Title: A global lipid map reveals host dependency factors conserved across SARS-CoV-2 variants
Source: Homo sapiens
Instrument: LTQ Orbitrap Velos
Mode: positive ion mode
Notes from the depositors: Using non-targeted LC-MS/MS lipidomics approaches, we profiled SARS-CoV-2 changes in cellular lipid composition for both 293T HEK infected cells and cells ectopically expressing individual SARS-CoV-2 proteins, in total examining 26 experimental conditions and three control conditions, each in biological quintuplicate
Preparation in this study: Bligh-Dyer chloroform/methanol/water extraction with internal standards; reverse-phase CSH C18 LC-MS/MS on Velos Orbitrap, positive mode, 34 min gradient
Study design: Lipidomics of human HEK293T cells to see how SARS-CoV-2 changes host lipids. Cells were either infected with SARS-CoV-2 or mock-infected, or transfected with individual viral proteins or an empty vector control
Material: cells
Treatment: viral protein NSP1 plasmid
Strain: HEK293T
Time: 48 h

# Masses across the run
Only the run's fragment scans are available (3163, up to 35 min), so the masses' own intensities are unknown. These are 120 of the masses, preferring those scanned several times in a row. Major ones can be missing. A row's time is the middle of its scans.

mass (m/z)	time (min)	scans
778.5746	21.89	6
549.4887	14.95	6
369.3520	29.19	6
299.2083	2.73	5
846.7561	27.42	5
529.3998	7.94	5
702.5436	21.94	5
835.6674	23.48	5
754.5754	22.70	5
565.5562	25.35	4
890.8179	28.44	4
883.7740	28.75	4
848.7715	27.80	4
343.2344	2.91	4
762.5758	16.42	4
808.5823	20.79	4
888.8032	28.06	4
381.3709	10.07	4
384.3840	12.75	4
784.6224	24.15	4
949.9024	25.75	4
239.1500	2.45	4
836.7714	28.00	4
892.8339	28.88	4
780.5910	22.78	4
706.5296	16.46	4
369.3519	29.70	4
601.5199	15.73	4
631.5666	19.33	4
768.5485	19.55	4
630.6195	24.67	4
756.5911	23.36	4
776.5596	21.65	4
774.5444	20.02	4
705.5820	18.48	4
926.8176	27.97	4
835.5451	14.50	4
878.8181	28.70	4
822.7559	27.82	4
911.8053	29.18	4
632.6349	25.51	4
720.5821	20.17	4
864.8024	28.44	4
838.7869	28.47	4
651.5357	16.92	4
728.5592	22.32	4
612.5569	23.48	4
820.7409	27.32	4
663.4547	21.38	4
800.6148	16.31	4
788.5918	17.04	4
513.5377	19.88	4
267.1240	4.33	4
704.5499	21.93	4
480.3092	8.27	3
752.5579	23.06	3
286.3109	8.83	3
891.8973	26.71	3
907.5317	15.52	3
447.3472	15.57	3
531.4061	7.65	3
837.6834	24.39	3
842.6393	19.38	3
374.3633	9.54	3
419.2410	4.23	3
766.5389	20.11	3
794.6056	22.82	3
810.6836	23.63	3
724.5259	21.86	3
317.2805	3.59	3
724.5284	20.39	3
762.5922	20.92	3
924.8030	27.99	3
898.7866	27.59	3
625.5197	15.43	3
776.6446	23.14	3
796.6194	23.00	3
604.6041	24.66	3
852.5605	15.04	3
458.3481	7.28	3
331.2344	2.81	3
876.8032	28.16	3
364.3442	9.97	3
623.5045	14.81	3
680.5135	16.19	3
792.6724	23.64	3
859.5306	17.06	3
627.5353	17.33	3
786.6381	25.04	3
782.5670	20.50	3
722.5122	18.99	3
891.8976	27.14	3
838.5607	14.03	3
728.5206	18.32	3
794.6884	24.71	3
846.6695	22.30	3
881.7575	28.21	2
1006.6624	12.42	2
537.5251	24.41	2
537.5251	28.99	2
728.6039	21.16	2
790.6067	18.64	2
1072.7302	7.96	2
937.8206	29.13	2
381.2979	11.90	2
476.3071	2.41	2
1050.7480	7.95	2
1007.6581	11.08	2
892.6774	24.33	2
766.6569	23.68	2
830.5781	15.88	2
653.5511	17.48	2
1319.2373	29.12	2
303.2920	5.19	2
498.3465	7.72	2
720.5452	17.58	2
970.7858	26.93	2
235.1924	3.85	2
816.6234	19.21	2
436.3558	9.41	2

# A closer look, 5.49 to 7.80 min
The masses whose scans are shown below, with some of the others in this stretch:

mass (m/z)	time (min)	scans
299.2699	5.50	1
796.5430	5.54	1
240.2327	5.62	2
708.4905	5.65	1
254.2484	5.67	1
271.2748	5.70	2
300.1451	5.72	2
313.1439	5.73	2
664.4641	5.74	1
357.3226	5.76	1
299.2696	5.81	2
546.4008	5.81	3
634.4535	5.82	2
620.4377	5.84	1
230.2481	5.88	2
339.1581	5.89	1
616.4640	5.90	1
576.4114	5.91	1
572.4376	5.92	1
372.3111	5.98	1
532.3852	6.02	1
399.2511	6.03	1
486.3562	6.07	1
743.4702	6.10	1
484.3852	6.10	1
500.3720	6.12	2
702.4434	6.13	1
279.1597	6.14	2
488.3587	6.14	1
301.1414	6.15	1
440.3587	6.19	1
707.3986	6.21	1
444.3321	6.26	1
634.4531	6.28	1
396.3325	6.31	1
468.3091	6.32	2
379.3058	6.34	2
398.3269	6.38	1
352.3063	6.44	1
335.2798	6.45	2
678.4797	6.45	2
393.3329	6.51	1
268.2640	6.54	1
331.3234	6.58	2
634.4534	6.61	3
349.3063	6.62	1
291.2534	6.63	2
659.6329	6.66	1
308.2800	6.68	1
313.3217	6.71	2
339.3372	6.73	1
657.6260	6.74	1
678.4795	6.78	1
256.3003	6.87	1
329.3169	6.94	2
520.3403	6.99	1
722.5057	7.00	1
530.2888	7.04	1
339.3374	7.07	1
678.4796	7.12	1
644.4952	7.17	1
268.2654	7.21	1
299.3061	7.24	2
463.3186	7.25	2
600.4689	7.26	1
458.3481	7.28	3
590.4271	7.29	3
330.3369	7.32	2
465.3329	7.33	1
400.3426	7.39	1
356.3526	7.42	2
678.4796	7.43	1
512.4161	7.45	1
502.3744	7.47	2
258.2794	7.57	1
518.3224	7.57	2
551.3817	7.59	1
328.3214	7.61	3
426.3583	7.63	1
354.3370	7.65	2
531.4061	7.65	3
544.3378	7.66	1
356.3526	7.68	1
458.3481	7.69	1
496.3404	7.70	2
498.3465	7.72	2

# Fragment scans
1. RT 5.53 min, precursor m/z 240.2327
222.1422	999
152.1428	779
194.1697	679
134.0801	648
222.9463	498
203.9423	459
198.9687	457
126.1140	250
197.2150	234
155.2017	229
Tentative composition C15H30NO+. This scan alone may not settle the call. Much of the strong signal is not assigned to this ion.

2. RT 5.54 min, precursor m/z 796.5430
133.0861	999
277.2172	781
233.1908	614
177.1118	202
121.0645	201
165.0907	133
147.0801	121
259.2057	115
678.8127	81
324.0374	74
C40H78NO14+; most likely C40H74O14 as [M+NH4]+. No structure assigned.
Possible structures for C40H74O14 [M+NH4]+ (probability): Triton X-100.13, CC(C)(C)CC(C)(C)c1ccc(OCCOCCOCCOCCOCCOCCOCCOCCOCCOCCOCCOCCOCCO)cc1 0.46; CCCCCCCCc1ccc(OCCOCCOCCOCCOCCOCCOCCOCCOCCOCCOCCOCCOCCO)cc1 0.13; none of these 0.41
Peaks: m/z 277.2172 C18H29O2+; m/z 259.2057 C18H27O+; m/z 233.1908 C16H25O+; m/z 177.1118 C8H17O4+; m/z 165.0907 C10H13O2+; m/z 147.0801 C10H11O+; m/z 133.0861 C6H13O3+; m/z 121.0645 C8H9O+

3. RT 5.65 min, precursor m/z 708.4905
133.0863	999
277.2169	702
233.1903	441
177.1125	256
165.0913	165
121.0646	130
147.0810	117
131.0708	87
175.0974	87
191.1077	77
C36H70NO12+; most likely C36H66O12 as [M+NH4]+. No structure assigned.
Possible structures for C36H66O12 [M+NH4]+ (probability): Octoxynol-11, CC(C)(C)CC(C)(C)c1ccc(OCCOCCOCCOCCOCCOCCOCCOCCOCCOCCOCCO)cc1 0.44; CCCCCCCCc1ccc(OCCOCCOCCOCCOCCOCCOCCOCCOCCOCCOCCO)cc1 0.20; none of these 0.36
Peaks: m/z 277.2169 C18H29O2+; m/z 233.1903 C16H25O+; m/z 191.1077 C12H15O2+; m/z 177.1125 C8H17O4+; m/z 175.0974 C8H15O4+; m/z 165.0913 C10H13O2+; m/z 147.0810 C10H11O+; m/z 133.0863 C6H13O3+; m/z 131.0708 C6H11O3+; m/z 121.0646 C8H9O+

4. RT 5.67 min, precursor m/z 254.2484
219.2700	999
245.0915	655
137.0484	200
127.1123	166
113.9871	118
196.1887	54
Tentative composition C16H32NO+. This scan alone may not settle the call. Much of the strong signal is not assigned to this ion.

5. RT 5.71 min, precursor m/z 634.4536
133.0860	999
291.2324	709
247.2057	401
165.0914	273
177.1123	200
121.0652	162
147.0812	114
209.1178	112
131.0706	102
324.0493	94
Nonoxynol-9, CCCCCCCCCc1ccc(OCCOCCOCCOCCOCCOCCOCCOCCOCCO)cc1 or a close isomer (C33H60O10, [M+NH4]+). Likely class: Phenol ethers.
Possible structures for C33H60O10 [M+NH4]+ (probability): Nonoxynol-9, CCCCCCCCCc1ccc(OCCOCCOCCOCCOCCOCCOCCOCCOCCO)cc1 0.37; CCC(C)CC(C)(CC)c1ccc(OCCOCCOCCOCCOCCOCCOCCOCCOCCO)cc1 0.06; CCC(C)CCC(CC)c1ccc(OCCOCCOCCOCCOCCOCCOCCOCCOCCO)cc1 0.05; CCCCCCC(C)(C)c1ccc(OCCOCCOCCOCCOCCOCCOCCOCCOCCO)cc1 0.04; none of these 0.48
Peaks: m/z 291.2324 C19H31O2+; m/z 247.2057 C17H27O+; m/z 209.1178 C12H17O3+; m/z 177.1123 C8H17O4+; m/z 165.0914 C10H13O2+; m/z 147.0812 C10H11O+; m/z 133.0860 C6H13O3+; m/z 131.0706 C6H11O3+; m/z 121.0652 C8H9O+

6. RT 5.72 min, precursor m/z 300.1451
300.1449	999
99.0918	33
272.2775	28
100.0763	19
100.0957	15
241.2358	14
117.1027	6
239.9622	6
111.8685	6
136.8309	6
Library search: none. No formula scored well. Low-mass fragments fit 117.1027 C5H13N2O+, 100.0763 C5H10NO+, 99.0918 C5H11N2+.

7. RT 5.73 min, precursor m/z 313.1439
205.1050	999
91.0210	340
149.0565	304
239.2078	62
Ion formula C19H21O4+; adduct and structure open. This scan alone may not settle the call. Much of the strong signal is not assigned to this ion.

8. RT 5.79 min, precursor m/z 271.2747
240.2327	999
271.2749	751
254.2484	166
C16H35N2O+; most likely C16H34N2O as [M+H]+. No structure assigned.
Possible structures for C16H34N2O [M+H]+ (probability): N-(3-aminopropyl)-N-methyldodecanamide, CCCCCCCCCCCC(=O)N(C)CCCN 0.19; N-[3-(methylamino)propyl]dodecanamide, CCCCCCCCCCCC(=O)NCCCNC 0.07; none of these 0.74
Peaks: m/z 271.2749 C16H35N2O+ (precursor); m/z 254.2484 C16H32NO+ (NH3 lost); m/z 240.2327 C15H30NO+ (CH5N lost)

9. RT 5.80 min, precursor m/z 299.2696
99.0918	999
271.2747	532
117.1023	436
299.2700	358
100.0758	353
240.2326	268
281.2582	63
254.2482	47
C17H35N2O2+; most likely C17H34N2O2 as [M+H]+. No structure assigned.
Possible structures for C17H34N2O2 [M+H]+ (probability): CCCCCCCCCCCC(=O)NCCCN(C)C=O (in silico) 0.08; CCCCCCCCCCCC(=O)NCCCCNC=O (in silico) 0.03; none of these 0.89
Peaks: m/z 299.2700 C17H35N2O2+ (precursor); m/z 281.2582 C17H33N2O+ (H2O lost); m/z 271.2747 C16H35N2O+ (CO lost); m/z 254.2482 C16H32NO+ (CH3NO lost); m/z 240.2326 C15H30NO+ (C2H5NO lost); m/z 117.1023 C5H13N2O+ (C12H22O lost); m/z 100.0758 C5H10NO+ (C12H25NO lost); m/z 99.0918 C5H11N2+

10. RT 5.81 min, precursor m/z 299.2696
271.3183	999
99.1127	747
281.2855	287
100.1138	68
Ion formula C17H35N2O2+; adduct and structure open. This scan alone may not settle the call. Much of the strong signal is not assigned to this ion.

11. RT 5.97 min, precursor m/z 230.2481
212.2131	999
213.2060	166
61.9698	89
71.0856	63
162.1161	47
Ion formula C14H32NO+; adduct and structure open.
Peaks: m/z 71.0856 C5H11+ (C9H21NO lost)

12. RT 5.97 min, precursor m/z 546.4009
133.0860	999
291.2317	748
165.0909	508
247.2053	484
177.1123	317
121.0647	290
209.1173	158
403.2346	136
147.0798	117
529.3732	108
Ion formula C29H56NO8+; adduct and structure open.
Peaks: m/z 529.3732 C29H53O8+ (NH3 lost); m/z 403.2346 C20H35O8+ (C9H21N lost); m/z 291.2317 C19H31O2+; m/z 247.2053 C17H27O+; m/z 209.1173 C12H17O3+; m/z 165.0909 C10H13O2+; m/z 147.0798 C10H11O+; m/z 121.0647 C8H9O+

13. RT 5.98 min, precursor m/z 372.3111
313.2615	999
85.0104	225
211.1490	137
Ion formula C21H42NO4+; adduct and structure open.

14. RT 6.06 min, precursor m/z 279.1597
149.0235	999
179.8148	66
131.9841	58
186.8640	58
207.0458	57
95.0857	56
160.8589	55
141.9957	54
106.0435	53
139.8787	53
C16H23O4+; most likely C16H22O4 as [M+H]+. No structure assigned.
Possible structures for C16H22O4 [M+H]+ (probability): Dibutyl phthalate, CCCCOC(=O)c1ccccc1C(=O)OCCCC 0.47; Diisobutyl phthalate, CC(C)COC(=O)c1ccccc1C(=O)OCC(C)C 0.06; Octyl hydrogen phthalate, CCCCCCCCOC(=O)c1ccccc1C(=O)O 0.04; none of these 0.43
Peaks: m/z 149.0235 C8H5O3+ (C8H18O lost); m/z 95.0857 C7H11+ (C9H12O4 lost)

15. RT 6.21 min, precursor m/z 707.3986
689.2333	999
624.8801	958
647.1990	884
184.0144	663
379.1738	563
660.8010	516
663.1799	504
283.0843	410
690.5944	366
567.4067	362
Tentative composition C36H60NaO12+. Another ion of the same compound would help confirm this.

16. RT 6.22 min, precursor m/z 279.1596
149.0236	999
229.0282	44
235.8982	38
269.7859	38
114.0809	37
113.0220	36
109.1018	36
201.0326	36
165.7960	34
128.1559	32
C16H23O4+; most likely C16H22O4 as [M+H]+. No structure assigned. Likely class: Benzene and substituted derivatives.
Possible structures for C16H22O4 [M+H]+ (probability): Dibutyl phthalate, CCCCOC(=O)c1ccccc1C(=O)OCCCC 0.47; Diisobutyl phthalate, CC(C)COC(=O)c1ccccc1C(=O)OCC(C)C 0.06; Octyl hydrogen phthalate, CCCCCCCCOC(=O)c1ccccc1C(=O)O 0.04; none of these 0.43
Peaks: m/z 149.0236 C8H5O3+ (C8H18O lost)

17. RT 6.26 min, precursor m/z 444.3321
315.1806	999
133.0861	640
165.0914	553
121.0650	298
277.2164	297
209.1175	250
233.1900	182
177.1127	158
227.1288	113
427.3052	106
Ion formula C24H46NO6+; adduct and structure open. Likely class: Benzene and substituted derivatives.
Peaks: m/z 427.3052 C24H43O6+ (NH3 lost); m/z 315.1806 C16H27O6+ (C8H19N lost); m/z 233.1900 C16H25O+; m/z 227.1288 C12H19O4+; m/z 209.1175 C12H17O3+; m/z 165.0914 C10H13O2+; m/z 121.0650 C8H9O+

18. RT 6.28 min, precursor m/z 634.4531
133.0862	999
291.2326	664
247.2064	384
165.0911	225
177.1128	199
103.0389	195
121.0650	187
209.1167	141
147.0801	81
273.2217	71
Nonoxynol-9, CCCCCCCCCc1ccc(OCCOCCOCCOCCOCCOCCOCCOCCOCCO)cc1 or a close isomer (C33H60O10, [M+NH4]+).
Possible structures for C33H60O10 [M+NH4]+ (probability): Nonoxynol-9, CCCCCCCCCc1ccc(OCCOCCOCCOCCOCCOCCOCCOCCOCCO)cc1 0.37; CCC(C)CC(C)(CC)c1ccc(OCCOCCOCCOCCOCCOCCOCCOCCOCCO)cc1 0.06; CCC(C)CCC(CC)c1ccc(OCCOCCOCCOCCOCCOCCOCCOCCOCCO)cc1 0.05; CCCCCCC(C)(C)c1ccc(OCCOCCOCCOCCOCCOCCOCCOCCOCCO)cc1 0.04; none of these 0.48
Peaks: m/z 291.2326 C19H31O2+; m/z 273.2217 C19H29O+; m/z 247.2064 C17H27O+; m/z 209.1167 C12H17O3+; m/z 177.1128 C8H17O4+; m/z 165.0911 C10H13O2+; m/z 147.0801 C10H11O+; m/z 133.0862 C6H13O3+; m/z 121.0650 C8H9O+; m/z 103.0389 C4H7O3+

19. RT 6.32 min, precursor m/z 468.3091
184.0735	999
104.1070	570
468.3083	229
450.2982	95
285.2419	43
Lipid: LPC 14:0 (C22H46NO7P, [M+H]+).
Peaks: m/z 468.3083 C22H47NO7P+ (precursor); m/z 450.2982 C22H45NO6P+ (H2O lost); m/z 184.0735 C5H15NO4P+; m/z 104.1070 C5H14NO+

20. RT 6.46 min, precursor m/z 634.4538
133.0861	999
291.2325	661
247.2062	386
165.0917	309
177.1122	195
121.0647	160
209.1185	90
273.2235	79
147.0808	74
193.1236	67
Nonoxynol-9, CCCCCCCCCc1ccc(OCCOCCOCCOCCOCCOCCOCCOCCOCCO)cc1 or a close isomer (C33H60O10, [M+NH4]+). Likely class: Phenol ethers.
Possible structures for C33H60O10 [M+NH4]+ (probability): Nonoxynol-9, CCCCCCCCCc1ccc(OCCOCCOCCOCCOCCOCCOCCOCCOCCO)cc1 0.38; CCC(C)CC(C)(CC)c1ccc(OCCOCCOCCOCCOCCOCCOCCOCCOCCO)cc1 0.06; CCC(C)CCC(CC)c1ccc(OCCOCCOCCOCCOCCOCCOCCOCCOCCO)cc1 0.05; CCCCCCC(C)(C)c1ccc(OCCOCCOCCOCCOCCOCCOCCOCCOCCO)cc1 0.04; none of these 0.47
Peaks: m/z 291.2325 C19H31O2+; m/z 247.2062 C17H27O+; m/z 209.1185 C12H17O3+; m/z 193.1236 C12H17O2+; m/z 177.1122 C8H17O4+; m/z 165.0917 C10H13O2+; m/z 147.0808 C10H11O+; m/z 133.0861 C6H13O3+; m/z 121.0647 C8H9O+

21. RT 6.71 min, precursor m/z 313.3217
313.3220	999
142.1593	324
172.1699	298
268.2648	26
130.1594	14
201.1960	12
C19H41N2O+; most likely C19H40N2O as [M+H]+. No structure assigned. Likely class: Carboxylic acids and derivatives.
Possible structures for C19H40N2O [M+H]+ (probability): CCCCCCCCNCCC(=O)NCCCCCCCC (in silico) 0.10; none of these 0.90
Peaks: m/z 313.3220 C19H41N2O+ (precursor); m/z 268.2648 C17H34NO+ (C2H7N lost); m/z 172.1699 C10H22NO+ (C9H19N lost); m/z 142.1593 C9H20N+ (C10H21NO lost); m/z 130.1594 C8H20N+ (C11H21NO lost)

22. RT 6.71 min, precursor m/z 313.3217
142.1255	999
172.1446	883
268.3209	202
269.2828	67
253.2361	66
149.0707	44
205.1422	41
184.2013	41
Ion formula C19H41N2O+; adduct and structure open. This scan alone may not settle the call. Much of the strong signal is not assigned to this ion.

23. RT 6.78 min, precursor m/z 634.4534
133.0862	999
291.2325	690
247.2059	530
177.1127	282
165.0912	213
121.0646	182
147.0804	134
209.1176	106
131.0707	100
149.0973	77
Nonoxynol-9, CCCCCCCCCc1ccc(OCCOCCOCCOCCOCCOCCOCCOCCOCCO)cc1 or a close isomer (C33H60O10, [M+NH4]+). Likely class: Phenol ethers.
Possible structures for C33H60O10 [M+NH4]+ (probability): Nonoxynol-9, CCCCCCCCCc1ccc(OCCOCCOCCOCCOCCOCCOCCOCCOCCO)cc1 0.37; CCC(C)CC(C)(CC)c1ccc(OCCOCCOCCOCCOCCOCCOCCOCCOCCO)cc1 0.06; CCC(C)CCC(CC)c1ccc(OCCOCCOCCOCCOCCOCCOCCOCCOCCO)cc1 0.05; CCCCCCC(C)(C)c1ccc(OCCOCCOCCOCCOCCOCCOCCOCCOCCO)cc1 0.04; none of these 0.48
Peaks: m/z 291.2325 C19H31O2+; m/z 247.2059 C17H27O+; m/z 209.1176 C12H17O3+; m/z 177.1127 C8H17O4+; m/z 165.0912 C10H13O2+; m/z 149.0973 C10H13O+; m/z 147.0804 C10H11O+; m/z 133.0862 C6H13O3+; m/z 131.0707 C6H11O3+; m/z 121.0646 C8H9O+

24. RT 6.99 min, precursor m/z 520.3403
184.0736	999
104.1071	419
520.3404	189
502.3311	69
[M+H]+ of LPC 18:2, C26H50NO7P (rule-based lipid annotation). The chain is known only by its carbons and double bonds.
Peaks: m/z 520.3404 C26H51NO7P+ (precursor); m/z 502.3311 C26H49NO6P+ (H2O lost); m/z 184.0736 C5H15NO4P+; m/z 104.1071 C5H14NO+

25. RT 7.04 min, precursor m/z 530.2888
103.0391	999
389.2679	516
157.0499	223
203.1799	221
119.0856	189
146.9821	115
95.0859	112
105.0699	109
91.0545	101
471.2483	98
Ion formula C26H45NO8P+; adduct and structure open. Likely class: Glycerophospholipids.
Peaks: m/z 203.1799 C15H23+; m/z 157.0499 C7H9O4+; m/z 119.0856 C9H11+; m/z 105.0699 C8H9+; m/z 103.0391 C4H7O3+; m/z 95.0859 C7H11+; m/z 91.0545 C7H7+

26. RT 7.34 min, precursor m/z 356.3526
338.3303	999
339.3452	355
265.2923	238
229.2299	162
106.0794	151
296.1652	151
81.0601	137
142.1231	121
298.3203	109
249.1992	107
Tentative composition C22H46NO2+. Much of the strong signal is not assigned to this ion.

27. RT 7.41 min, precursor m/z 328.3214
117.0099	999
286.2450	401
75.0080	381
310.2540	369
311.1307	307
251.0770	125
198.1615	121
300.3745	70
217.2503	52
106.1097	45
Tentative composition C20H42NO2+. Much of the strong signal is not assigned to this ion.

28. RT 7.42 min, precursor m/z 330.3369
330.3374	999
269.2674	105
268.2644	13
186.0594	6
Ion formula C20H44NO2+; adduct and structure open. This scan alone may not settle the call.

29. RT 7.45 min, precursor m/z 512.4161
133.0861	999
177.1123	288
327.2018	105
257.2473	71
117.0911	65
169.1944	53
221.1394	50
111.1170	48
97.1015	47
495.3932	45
C26H58NO8+; most likely C26H54O8 as [M+NH4]+. No structure assigned.
Possible structures for C26H54O8 [M+NH4]+ (probability): Dodecylheptaglycol, CCCCCCCCCCCCOCCOCCOCCOCCOCCOCCOCCO 0.38; CCCCCCCCCCC(C)OCCOCCOCCOCCOCCOCCOCCO (in silico) 0.04; CCCCCCCC(CCCC)OCCOCCOCCOCCOCCOCCOCCO 0.04; none of these 0.54
Peaks: m/z 327.2018 C14H31O8+ (C12H27N lost); m/z 257.2473 C16H33O2+; m/z 221.1394 C10H21O5+; m/z 177.1123 C8H17O4+; m/z 169.1944 C12H25+; m/z 133.0861 C6H13O3+; m/z 117.0911 C6H13O2+; m/z 111.1170 C8H15+; m/z 97.1015 C7H13+

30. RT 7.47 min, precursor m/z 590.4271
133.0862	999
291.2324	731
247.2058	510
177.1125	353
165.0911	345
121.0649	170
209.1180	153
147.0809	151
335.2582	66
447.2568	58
Tentatively CCCCCCCCCc1ccc(OCCOCCOCCOCCOCCOCCOCCOCCO)cc1 or a related isomer (C31H56O9, [M+NH4]+).
Possible structures for C31H56O9 [M+NH4]+ (probability): CCCCCCCCCc1ccc(OCCOCCOCCOCCOCCOCCOCCOCCO)cc1 0.29; CCC(C)CCC(CC)c1ccc(OCCOCCOCCOCCOCCOCCOCCOCCO)cc1 0.04; CCCCCCC(C)(C)c1ccc(OCCOCCOCCOCCOCCOCCOCCOCCO)cc1 0.04; CCCCC(CCCC)c1ccc(OCCOCCOCCOCCOCCOCCOCCOCCO)cc1 0.03; none of these 0.60
Peaks: m/z 291.2324 C19H31O2+; m/z 247.2058 C17H27O+; m/z 209.1180 C12H17O3+; m/z 165.0911 C10H13O2+; m/z 147.0809 C10H11O+; m/z 121.0649 C8H9O+

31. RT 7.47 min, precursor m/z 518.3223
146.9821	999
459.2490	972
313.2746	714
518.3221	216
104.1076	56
Tentatively the lipid LPC 16:0 (C24H50NO7P, [M+Na]+).
Peaks: m/z 518.3221 C24H50NNaO7P+ (precursor); m/z 459.2490 C21H41NaO7P+ (C3H9N lost); m/z 313.2746 C19H37O3+; m/z 146.9821 C2H5NaO4P+; m/z 104.1076 C5H14NO+

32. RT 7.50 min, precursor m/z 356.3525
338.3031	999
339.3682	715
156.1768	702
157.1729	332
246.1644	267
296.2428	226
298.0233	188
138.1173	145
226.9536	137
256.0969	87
Tentative composition C22H46NO2+. Much of the strong signal is not assigned to this ion.

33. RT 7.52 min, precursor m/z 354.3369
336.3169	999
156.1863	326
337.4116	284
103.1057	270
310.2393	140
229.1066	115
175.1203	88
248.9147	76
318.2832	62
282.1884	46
Ion formula C22H44NO2+; adduct and structure open. This scan alone may not settle the call. Much of the strong signal is not assigned to this ion.

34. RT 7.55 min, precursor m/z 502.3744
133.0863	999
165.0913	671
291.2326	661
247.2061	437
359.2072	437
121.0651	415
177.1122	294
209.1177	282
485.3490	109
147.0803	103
Ion formula C27H52NO7+; adduct and structure open. Likely class: Benzene and substituted derivatives.
Peaks: m/z 485.3490 C27H49O7+ (NH3 lost); m/z 359.2072 C18H31O7+ (C9H21N lost); m/z 247.2061 C17H27O+; m/z 209.1177 C12H17O3+; m/z 165.0913 C10H13O2+; m/z 147.0803 C10H11O+; m/z 121.0651 C8H9O+

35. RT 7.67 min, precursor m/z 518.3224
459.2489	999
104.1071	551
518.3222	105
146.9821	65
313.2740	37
Probably LPC 16:0, C24H50NO7P, as [M+Na]+.
Peaks: m/z 518.3222 C24H50NNaO7P+ (precursor); m/z 459.2489 C21H41NaO7P+ (C3H9N lost); m/z 146.9821 C2H5NaO4P+; m/z 104.1071 C5H14NO+

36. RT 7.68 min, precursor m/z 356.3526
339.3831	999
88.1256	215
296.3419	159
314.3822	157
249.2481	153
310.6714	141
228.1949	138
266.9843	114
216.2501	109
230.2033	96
Tentative composition C22H46NO2+. Much of the strong signal is not assigned to this ion.

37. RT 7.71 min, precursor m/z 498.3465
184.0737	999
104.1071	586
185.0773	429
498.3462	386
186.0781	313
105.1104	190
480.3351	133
Tentative composition C24H51NO7P+. What was isolated is the M+2 isotope of that ion.

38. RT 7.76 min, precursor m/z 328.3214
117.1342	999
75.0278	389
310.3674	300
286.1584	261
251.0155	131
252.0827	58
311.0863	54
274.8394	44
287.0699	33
Tentative composition C20H42NO2+. Much of the strong signal is not assigned to this ion.

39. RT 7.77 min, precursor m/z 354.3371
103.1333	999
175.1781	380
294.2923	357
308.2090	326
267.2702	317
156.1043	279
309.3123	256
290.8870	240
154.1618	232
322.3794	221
Tentative composition C22H44NO2+. Much of the strong signal is not assigned to this ion.

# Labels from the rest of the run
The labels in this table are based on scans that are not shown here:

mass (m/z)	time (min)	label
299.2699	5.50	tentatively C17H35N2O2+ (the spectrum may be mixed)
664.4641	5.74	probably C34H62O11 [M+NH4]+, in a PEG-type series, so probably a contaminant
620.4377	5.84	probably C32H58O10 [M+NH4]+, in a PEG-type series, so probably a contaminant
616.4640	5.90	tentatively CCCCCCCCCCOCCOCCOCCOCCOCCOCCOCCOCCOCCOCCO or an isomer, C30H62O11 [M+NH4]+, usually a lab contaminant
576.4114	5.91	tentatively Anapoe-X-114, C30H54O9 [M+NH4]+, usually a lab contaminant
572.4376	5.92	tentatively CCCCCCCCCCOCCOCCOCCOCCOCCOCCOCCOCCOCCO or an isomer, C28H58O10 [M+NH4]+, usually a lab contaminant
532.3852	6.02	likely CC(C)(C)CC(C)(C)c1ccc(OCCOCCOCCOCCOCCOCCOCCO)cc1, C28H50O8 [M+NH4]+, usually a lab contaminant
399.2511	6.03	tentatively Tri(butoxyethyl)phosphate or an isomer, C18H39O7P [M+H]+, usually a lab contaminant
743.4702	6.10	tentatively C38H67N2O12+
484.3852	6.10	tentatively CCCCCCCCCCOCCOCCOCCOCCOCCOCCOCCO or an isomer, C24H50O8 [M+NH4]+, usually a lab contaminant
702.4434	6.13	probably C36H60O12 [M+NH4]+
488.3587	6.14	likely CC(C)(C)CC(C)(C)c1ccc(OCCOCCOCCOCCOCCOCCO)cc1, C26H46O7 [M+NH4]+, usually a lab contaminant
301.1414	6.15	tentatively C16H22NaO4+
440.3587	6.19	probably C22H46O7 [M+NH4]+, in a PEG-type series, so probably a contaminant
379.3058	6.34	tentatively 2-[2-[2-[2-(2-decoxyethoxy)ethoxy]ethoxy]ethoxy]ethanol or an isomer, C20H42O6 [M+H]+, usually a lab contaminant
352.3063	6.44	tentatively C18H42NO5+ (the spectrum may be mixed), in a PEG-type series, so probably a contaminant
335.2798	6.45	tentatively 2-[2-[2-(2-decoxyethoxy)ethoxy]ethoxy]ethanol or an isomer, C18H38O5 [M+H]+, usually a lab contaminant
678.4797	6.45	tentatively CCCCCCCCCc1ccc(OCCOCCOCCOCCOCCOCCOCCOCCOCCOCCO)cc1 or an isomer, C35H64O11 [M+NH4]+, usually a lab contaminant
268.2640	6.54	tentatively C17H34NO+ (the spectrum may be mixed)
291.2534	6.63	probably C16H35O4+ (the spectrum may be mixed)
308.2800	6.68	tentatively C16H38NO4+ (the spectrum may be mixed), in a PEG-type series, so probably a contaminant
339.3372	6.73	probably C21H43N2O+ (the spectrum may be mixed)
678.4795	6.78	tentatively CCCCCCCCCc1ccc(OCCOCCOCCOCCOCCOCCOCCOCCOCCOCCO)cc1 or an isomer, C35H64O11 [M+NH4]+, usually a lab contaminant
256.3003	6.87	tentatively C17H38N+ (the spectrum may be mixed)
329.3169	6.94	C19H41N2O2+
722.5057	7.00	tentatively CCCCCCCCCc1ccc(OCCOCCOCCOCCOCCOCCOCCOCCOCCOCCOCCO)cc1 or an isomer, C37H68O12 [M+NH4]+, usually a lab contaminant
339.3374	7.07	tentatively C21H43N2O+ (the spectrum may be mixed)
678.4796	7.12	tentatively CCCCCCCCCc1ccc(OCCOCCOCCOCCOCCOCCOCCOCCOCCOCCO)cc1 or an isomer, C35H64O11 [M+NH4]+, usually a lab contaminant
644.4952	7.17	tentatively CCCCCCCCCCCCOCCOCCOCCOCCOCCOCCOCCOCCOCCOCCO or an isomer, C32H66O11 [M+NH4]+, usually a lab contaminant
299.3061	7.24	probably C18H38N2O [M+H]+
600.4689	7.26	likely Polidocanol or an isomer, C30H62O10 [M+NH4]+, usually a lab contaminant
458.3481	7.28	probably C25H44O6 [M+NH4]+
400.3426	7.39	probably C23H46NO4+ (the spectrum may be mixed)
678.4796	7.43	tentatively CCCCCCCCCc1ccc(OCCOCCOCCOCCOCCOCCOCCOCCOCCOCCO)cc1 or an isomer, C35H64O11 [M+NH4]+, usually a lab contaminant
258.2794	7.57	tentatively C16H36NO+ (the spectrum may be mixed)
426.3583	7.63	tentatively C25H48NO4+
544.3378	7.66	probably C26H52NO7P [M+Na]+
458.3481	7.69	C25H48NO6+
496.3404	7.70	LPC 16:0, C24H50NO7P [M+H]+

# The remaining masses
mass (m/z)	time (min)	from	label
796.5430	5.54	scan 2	probably C40H74O14 [M+NH4]+
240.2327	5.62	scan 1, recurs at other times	tentatively C15H30NO+ (the spectrum may be mixed) (perhaps background, or a peak's tail)
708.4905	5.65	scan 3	probably C36H66O12 [M+NH4]+, in a PEG-type series, so probably a contaminant
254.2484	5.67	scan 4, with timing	probably [M+H-NH3]+ of the molecule that gives 271.2748 (C16H34N2O)
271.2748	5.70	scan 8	probably C16H34N2O [M+H]+
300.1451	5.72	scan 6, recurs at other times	no label (perhaps background, or a peak's tail)
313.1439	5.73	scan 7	probably C19H21O4+ (the spectrum may be mixed)
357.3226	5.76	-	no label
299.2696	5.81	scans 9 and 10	probably C17H34N2O2 [M+H]+
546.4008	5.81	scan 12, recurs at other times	C29H56NO8+ (perhaps background, or a peak's tail)
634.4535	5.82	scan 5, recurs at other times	Nonoxynol-9 or an isomer, C33H60O10 [M+NH4]+, usually a lab contaminant (perhaps background, or a peak's tail)
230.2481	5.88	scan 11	C14H32NO+
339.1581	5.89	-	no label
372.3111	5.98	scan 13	C21H42NO4+
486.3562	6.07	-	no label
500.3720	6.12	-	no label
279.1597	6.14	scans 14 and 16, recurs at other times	probably C16H22O4 [M+H]+ (perhaps background, or a peak's tail)
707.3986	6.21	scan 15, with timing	probably [M+Na]+ of the molecule that gives 702.4434 (C36H60O12)
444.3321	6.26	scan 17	C24H46NO6+, in a PEG-type series, so probably a contaminant
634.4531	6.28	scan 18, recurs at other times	Nonoxynol-9 or an isomer, C33H60O10 [M+NH4]+, usually a lab contaminant (perhaps background, or a peak's tail)
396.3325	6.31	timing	probably [M+NH4]+ of the molecule that gives 379.3058 (C20H42O6), usually a lab contaminant
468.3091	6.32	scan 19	LPC 14:0, C22H46NO7P [M+H]+
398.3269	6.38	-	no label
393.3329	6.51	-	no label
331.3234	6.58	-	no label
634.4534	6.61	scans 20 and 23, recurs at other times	Nonoxynol-9 or an isomer, C33H60O10 [M+NH4]+, usually a lab contaminant (perhaps background, or a peak's tail)
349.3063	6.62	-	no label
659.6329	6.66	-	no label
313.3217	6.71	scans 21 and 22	probably C19H40N2O [M+H]+
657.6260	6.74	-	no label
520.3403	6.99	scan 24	LPC 18:2, C26H50NO7P [M+H]+
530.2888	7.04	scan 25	C26H45NO8P+
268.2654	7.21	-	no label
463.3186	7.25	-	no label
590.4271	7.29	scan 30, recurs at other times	tentatively CCCCCCCCCc1ccc(OCCOCCOCCOCCOCCOCCOCCOCCO)cc1 or an isomer, C31H56O9 [M+NH4]+, usually a lab contaminant (perhaps background, or a peak's tail)
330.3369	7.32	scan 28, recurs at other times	probably C20H44NO2+ (perhaps background, or a peak's tail)
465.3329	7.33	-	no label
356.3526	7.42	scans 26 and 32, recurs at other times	tentatively C22H46NO2+ (the spectrum may be mixed) (perhaps background, or a peak's tail)
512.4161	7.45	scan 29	probably C26H54O8 [M+NH4]+
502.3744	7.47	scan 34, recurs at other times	C27H52NO7+ (perhaps background, or a peak's tail)
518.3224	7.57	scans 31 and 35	likely LPC 16:0, C24H50NO7P [M+Na]+
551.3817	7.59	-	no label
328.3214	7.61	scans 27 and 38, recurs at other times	tentatively C20H42NO2+ (the spectrum may be mixed) (perhaps background, or a peak's tail)
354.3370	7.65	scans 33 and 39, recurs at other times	probably C22H44NO2+ (the spectrum may be mixed) (perhaps background, or a peak's tail)
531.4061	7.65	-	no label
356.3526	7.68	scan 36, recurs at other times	tentatively C22H46NO2+ (the spectrum may be mixed) (perhaps background, or a peak's tail)
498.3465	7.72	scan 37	perhaps an isotope peak of C24H51NO7P+

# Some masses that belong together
- At 5.70 min, 2 masses probably come from one molecule, C16H34N2O: 271.2748 [M+H]+ and 254.2484 [M+H-NH3]+.
- At 6.13 min, 2 masses probably come from one molecule, C36H60O12: 702.4434 [M+NH4]+ and 707.3986 [M+Na]+.
- At 6.34 min, 2 masses probably come from one molecule, tentatively 2-[2-[2-[2-(2-decoxyethoxy)ethoxy]ethoxy]ethoxy]ethanol or an isomer (C20H42O6), usually a lab contaminant: 379.3058 [M+H]+ and 396.3325 [M+NH4]+.